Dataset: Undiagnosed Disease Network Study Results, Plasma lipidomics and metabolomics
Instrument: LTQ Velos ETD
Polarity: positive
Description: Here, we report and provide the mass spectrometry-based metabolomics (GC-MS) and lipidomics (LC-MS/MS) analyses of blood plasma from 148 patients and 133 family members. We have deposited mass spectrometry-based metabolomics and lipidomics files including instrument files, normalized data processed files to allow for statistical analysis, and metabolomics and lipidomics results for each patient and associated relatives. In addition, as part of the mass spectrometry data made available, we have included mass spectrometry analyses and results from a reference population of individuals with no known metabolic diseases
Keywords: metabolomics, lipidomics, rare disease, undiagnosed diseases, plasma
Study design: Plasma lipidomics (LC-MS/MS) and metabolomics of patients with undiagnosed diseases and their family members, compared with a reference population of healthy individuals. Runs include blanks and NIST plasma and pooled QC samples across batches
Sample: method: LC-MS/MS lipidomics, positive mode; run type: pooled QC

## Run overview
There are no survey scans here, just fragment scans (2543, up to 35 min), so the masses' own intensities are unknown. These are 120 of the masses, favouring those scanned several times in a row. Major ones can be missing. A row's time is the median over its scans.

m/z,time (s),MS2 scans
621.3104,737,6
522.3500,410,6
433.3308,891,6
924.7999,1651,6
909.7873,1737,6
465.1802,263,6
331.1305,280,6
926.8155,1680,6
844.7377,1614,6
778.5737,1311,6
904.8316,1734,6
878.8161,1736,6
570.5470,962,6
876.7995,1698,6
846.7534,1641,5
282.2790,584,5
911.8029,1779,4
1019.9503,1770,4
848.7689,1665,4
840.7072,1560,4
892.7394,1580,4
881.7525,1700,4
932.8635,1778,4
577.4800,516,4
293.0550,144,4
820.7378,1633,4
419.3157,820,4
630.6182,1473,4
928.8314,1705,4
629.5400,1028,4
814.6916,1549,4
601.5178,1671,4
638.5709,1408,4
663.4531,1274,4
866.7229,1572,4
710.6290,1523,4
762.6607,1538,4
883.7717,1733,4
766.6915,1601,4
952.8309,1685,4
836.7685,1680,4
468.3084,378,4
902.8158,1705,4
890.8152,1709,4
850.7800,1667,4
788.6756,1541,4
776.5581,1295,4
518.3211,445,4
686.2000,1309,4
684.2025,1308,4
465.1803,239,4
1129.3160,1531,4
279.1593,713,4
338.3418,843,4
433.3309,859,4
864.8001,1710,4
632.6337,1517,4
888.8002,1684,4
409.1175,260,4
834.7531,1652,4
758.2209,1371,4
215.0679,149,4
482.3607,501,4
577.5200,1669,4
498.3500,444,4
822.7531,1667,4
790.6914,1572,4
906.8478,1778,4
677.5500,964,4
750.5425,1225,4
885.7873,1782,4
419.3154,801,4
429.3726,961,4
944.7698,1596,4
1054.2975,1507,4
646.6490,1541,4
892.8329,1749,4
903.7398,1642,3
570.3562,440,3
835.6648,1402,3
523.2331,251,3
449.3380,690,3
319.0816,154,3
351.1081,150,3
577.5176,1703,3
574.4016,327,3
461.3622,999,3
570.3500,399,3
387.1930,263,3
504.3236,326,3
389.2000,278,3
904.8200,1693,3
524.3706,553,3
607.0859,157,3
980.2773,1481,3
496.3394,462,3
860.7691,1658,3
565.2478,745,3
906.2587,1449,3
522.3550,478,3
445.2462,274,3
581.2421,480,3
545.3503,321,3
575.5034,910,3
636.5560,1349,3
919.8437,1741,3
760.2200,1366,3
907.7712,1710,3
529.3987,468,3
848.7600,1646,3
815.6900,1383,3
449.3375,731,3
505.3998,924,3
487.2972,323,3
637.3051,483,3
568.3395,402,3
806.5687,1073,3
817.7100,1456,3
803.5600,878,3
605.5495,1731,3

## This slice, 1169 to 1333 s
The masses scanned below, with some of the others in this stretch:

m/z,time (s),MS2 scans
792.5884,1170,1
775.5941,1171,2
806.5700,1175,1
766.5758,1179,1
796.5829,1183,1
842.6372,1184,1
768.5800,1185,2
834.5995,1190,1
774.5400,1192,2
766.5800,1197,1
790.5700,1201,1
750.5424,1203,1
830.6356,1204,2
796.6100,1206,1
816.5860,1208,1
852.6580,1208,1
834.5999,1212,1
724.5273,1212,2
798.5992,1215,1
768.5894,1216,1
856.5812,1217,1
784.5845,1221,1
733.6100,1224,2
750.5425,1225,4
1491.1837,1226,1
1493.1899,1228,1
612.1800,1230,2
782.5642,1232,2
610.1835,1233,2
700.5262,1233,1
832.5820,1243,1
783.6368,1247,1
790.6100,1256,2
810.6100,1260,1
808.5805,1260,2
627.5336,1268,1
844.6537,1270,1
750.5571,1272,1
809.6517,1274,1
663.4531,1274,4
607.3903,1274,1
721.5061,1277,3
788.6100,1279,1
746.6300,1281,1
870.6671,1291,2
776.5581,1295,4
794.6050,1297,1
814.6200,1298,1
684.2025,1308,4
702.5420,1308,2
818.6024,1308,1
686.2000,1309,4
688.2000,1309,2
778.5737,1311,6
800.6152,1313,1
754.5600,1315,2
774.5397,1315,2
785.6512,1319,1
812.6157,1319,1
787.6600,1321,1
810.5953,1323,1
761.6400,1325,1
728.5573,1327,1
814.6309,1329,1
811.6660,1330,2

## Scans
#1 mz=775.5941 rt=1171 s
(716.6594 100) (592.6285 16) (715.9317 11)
Tentative composition C42H84N2O8P+. Some main peaks are unassigned, so the spectrum may be mixed.

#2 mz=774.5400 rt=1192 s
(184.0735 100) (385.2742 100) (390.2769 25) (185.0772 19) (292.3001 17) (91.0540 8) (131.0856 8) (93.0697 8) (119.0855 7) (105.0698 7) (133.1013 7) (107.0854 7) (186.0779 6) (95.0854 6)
Ion formula C45H77NO7P+; adduct and structure open. Confidence 0.99. Likely class: Glycerophospholipids.
Assigned peaks: m/z 91.0540 C7H7+; m/z 93.0697 C7H9+; m/z 95.0854 C7H11+; m/z 105.0698 C8H9+; m/z 107.0854 C8H11+; m/z 119.0855 C9H11+; m/z 131.0856 C10H11+; m/z 133.1013 C10H13+; m/z 184.0735 C5H15NO4P+; m/z 292.3001 C20H38N+; m/z 385.2742 C25H37O3+; m/z 390.2769 C20H41NO4P+

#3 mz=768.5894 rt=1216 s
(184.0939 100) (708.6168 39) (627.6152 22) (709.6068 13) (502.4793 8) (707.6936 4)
Tentative composition C44H83NO7P+. This scan alone may not settle the call.

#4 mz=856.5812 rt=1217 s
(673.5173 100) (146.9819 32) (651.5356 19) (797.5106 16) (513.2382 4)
Tentatively the lipid PC 40:6 (C48H84NO8P, [M+Na]+). Confidence 0.61.
Assigned peaks: m/z 146.9819 C2H5NaO4P+; m/z 513.2382 C27H39NaO6P+; m/z 651.5356 C43H71O4+; m/z 797.5106 C45H75NaO8P+

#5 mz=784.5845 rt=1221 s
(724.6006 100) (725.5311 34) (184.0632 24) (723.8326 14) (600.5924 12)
Tentatively the lipid PC 36:3 (C44H82NO8P, [M+H]+). This scan alone may not settle the call. Confidence 0.66.
Assigned peaks: m/z 600.5924 C37H78NO4+

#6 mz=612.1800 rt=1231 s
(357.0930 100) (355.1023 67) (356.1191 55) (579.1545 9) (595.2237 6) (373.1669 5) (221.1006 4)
Reads as siloxane background ion. This scan alone may not settle the call. Confidence 0.93.

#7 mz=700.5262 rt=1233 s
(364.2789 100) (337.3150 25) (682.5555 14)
Tentative composition C39H75NO7P+. This scan alone may not settle the call.

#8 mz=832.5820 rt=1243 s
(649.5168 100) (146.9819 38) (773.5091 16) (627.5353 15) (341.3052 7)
Tentatively the lipid PC 38:4 (C46H84NO8P, [M+Na]+). Confidence 0.50.
Assigned peaks: m/z 146.9819 C2H5NaO4P+; m/z 341.3052 C21H41O3+; m/z 627.5353 C41H71O4+; m/z 773.5091 C43H75NaO8P+

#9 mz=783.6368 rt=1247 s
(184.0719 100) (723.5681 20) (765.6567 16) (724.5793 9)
Lipid: SM 40:3;O2 (C45H87N2O6P, [M+H]+). Only the total of carbons and double bonds is known.
Assigned peaks: m/z 723.5681 C43H80O6P+

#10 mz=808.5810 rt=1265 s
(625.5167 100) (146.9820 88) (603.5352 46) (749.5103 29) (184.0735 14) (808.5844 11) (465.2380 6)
Likely formula C44H84NO8P ([M+Na]+, ion C44H84NNaO8P+). Confidence 0.70. Likely class: Glycerophospholipids.
Assigned peaks: m/z 146.9820 C2H5NaO4P+; m/z 465.2380 C23H39NaO6P+; m/z 603.5352 C39H71O4+; m/z 749.5103 C41H75NaO8P+; m/z 808.5844 C44H84NNaO8P+ (precursor)

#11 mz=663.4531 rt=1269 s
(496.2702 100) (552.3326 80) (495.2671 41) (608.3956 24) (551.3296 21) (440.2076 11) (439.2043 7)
[M+H]+ of C42H63O4P, probably Tris(2,4-di-tert-butylphenyl)phosphate, CC(C)(C)c1ccc(OP(=O)(Oc2ccc(C(C)(C)C)cc2C(C)(C)C)Oc2ccc(C(C)(C)C)cc2C(C)(C)C)c(C(C)(C)C)c1.

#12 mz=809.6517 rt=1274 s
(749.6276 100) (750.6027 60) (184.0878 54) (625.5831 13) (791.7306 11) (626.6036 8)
Tentative composition C47H90N2O6P+. This scan alone may not settle the call. Confidence 0.71.
Assigned peaks: m/z 750.6027 C44H83N2O5P+•

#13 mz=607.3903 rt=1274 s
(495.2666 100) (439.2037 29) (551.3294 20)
Likely formula C38H55O4P ([M+H]+, ion C38H56O4P+). Confidence 0.88.
Candidates for C38H55O4P [M+H]+, with the chance of each: 0.16 CC(C)(C)c1ccc(OP(=O)(Oc2ccc(C(C)(C)C)cc2C(C)(C)C)Oc2ccc(C(C)(C)C)cc2C(C)(C)C)cc1 (in silico); 0.04 (2-tert-butylphenyl) bis(2,4-ditert-butylphenyl) phosphate, CC(C)(C)c1ccc(OP(=O)(Oc2ccccc2C(C)(C)C)Oc2ccc(C(C)(C)C)cc2C(C)(C)C)c(C(C)(C)C)c1; 0.80 not listed
Assigned peaks: m/z 439.2037 C26H32O4P+; m/z 495.2666 C30H40O4P+; m/z 551.3294 C34H48O4P+

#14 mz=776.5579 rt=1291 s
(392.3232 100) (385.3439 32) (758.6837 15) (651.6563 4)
Tentative composition C45H79NO7P+. This scan alone may not settle the call.

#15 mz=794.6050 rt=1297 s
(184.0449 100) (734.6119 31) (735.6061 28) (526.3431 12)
Ion formula C46H85NO7P+; adduct and structure open. This scan alone may not settle the call.

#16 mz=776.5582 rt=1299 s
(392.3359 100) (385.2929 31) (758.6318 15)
Ion formula C45H79NO7P+; adduct and structure open. This scan alone may not settle the call.

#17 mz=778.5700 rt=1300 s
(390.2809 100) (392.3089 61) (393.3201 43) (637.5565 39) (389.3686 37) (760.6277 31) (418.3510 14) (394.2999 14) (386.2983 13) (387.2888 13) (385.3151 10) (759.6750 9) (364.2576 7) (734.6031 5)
Likely formula C45H80NO7P ([M+H]+, ion C45H81NO7P+). This scan alone may not settle the call. Confidence 0.88.
Assigned peaks: m/z 387.2888 C25H39O3+; m/z 390.2809 C27H36NO+; m/z 637.5565 C43H73O3+

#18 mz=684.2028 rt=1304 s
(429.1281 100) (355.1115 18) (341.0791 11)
Reads as siloxane background ion. This scan alone may not settle the call. Confidence 0.93.

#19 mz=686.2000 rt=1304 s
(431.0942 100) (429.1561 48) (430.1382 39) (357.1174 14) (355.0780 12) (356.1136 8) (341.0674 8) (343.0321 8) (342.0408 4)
Reads as siloxane background ion. This scan alone may not settle the call. Confidence 0.93.

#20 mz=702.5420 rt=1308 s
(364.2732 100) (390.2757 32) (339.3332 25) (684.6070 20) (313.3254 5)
Tentative composition C39H77NO7P+. Confidence 0.62.
Assigned peaks: m/z 390.2757 C20H41NO4P+

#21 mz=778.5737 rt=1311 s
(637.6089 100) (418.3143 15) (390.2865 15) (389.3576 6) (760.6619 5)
Tentative composition C45H81NO7P+.

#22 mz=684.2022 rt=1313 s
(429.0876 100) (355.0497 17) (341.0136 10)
Reads as siloxane background ion. This scan alone may not settle the call. Confidence 0.93.

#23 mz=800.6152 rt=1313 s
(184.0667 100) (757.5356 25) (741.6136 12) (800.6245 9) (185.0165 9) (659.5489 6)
Tentative composition C45H87NO8P+. This scan alone may not settle the call. Some main peaks are unassigned, so the spectrum may be mixed.

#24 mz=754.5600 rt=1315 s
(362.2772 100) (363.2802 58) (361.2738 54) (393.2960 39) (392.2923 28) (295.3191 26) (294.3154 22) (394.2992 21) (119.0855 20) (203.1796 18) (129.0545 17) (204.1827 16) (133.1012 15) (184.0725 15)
Small ions: 133.1012 C10H13+, 129.0545 C6H9O3+, 119.0855 C9H11+.

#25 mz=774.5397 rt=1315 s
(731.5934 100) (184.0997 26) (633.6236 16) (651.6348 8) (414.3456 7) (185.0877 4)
Ion formula C43H78NNaO7P+; adduct and structure open. Another ion of the same compound would help confirm this. Some main peaks are unassigned, so the spectrum may be mixed.

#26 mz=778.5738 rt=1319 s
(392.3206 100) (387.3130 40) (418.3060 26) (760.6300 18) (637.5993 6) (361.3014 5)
Tentative composition C45H81NO7P+. This scan alone may not settle the call. Confidence 0.79.
Assigned peaks: m/z 387.3130 C25H41NO2+•

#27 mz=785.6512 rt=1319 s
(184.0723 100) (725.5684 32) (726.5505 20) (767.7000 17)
Level 3: SM 40:2;O2 | C45H89N2O6P | [M+H]+.

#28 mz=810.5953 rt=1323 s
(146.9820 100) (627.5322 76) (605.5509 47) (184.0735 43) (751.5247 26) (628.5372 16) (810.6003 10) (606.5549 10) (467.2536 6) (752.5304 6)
Ion formula C44H86NNaO8P+; adduct and structure open. This scan alone may not settle the call. Confidence 0.91.
Assigned peaks: m/z 146.9820 C2H5NaO4P+; m/z 467.2536 C23H41NaO6P+; m/z 605.5509 C39H73O4+; m/z 751.5247 C41H77NaO8P+; m/z 810.6003 C44H86NNaO8P+ (precursor)

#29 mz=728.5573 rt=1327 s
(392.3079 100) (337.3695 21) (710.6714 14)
Tentatively the lipid PE 36:1 (C41H80NO8P, [M+H-H2O]+). Confidence 0.53.

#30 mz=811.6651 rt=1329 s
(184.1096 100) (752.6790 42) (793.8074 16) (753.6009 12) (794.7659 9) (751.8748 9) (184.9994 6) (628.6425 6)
Probably SM 42:3;O2, C47H91N2O6P, as [M+H]+. This scan alone may not settle the call. Confidence 0.75.
Assigned peaks: m/z 184.1096 C6H19NO3P+; m/z 184.9994 C7H6O4P+; m/z 753.6009 C44H84NO6P+•

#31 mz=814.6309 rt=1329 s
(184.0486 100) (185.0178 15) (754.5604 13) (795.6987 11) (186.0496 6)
Ion formula C46H89NO8P+; adduct and structure open. Confidence 0.92. Likely class: Glycerophospholipids. This scan alone may not settle the call.

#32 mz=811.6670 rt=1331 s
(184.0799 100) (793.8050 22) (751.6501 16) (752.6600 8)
Tentative composition C47H92N2O6P+. This scan alone may not settle the call.

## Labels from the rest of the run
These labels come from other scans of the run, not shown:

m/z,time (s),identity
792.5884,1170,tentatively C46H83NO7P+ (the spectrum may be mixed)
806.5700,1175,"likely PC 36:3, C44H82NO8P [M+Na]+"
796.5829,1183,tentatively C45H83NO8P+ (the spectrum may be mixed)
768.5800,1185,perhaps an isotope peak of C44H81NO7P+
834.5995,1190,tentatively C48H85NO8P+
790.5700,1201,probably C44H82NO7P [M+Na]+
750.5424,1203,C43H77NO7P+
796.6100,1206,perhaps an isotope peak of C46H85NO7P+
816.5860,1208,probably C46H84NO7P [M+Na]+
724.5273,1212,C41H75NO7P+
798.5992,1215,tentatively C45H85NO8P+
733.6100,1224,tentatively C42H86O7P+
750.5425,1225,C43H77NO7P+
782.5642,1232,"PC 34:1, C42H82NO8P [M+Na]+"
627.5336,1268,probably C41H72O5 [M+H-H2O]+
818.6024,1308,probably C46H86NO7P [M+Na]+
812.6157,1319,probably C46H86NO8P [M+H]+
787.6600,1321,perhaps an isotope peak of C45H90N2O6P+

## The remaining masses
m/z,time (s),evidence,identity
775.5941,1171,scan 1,tentatively C42H84N2O8P+ (the spectrum may be mixed)
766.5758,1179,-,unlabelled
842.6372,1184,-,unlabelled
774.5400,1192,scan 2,C45H77NO7P+
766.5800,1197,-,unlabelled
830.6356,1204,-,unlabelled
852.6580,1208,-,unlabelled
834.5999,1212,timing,probably [M+H]+ of the molecule that gives 856.5812 (tentatively PC 40:6)
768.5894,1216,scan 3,tentatively C44H83NO7P+
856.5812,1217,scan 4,"tentatively PC 40:6, C48H84NO8P [M+Na]+"
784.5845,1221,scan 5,"tentatively PC 36:3, C44H82NO8P [M+H]+"
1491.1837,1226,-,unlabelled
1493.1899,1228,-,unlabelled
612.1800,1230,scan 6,probably a siloxane background ion
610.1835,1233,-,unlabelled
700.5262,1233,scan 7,tentatively C39H75NO7P+
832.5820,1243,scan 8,"tentatively PC 38:4, C46H84NO8P [M+Na]+"
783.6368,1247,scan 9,"SM 40:3;O2, C45H87N2O6P [M+H]+"
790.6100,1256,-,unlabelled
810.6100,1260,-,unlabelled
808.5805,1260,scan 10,probably C44H84NO8P [M+Na]+
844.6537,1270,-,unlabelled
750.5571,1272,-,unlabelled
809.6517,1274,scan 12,tentatively C47H90N2O6P+
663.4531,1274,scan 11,"likely Tris(2,4-di-tert-butylphenyl)phosphate, C42H63O4P [M+H]+, usually a lab contaminant"
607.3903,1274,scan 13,probably C38H55O4P [M+H]+
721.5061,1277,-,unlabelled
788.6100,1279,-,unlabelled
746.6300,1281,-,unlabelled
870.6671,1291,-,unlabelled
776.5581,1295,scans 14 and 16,tentatively C45H79NO7P+
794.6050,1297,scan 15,probably C46H85NO7P+
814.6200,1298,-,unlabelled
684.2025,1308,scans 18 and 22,probably a siloxane background ion
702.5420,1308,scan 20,tentatively C39H77NO7P+
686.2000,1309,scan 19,probably a siloxane background ion
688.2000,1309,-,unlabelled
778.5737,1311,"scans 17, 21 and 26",probably C45H80NO7P [M+H]+
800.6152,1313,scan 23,tentatively C45H87NO8P+ (the spectrum may be mixed)
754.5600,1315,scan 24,unlabelled
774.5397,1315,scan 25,probably C43H78NNaO7P+ (the spectrum may be mixed)
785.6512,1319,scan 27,"SM 40:2;O2, C45H89N2O6P [M+H]+"
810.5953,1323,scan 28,probably C44H86NNaO8P+
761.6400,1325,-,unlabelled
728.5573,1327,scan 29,"tentatively PE 36:1, C41H80NO8P [M+H-H2O]+"
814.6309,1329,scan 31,probably C46H89NO8P+
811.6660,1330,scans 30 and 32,"likely SM 42:3;O2, C47H91N2O6P [M+H]+"

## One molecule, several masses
- At 1217 s, 2 masses probably come from one molecule, tentatively PC 40:6 (C48H84NO8P): 856.5812 [M+Na]+ and 834.5999 [M+H]+.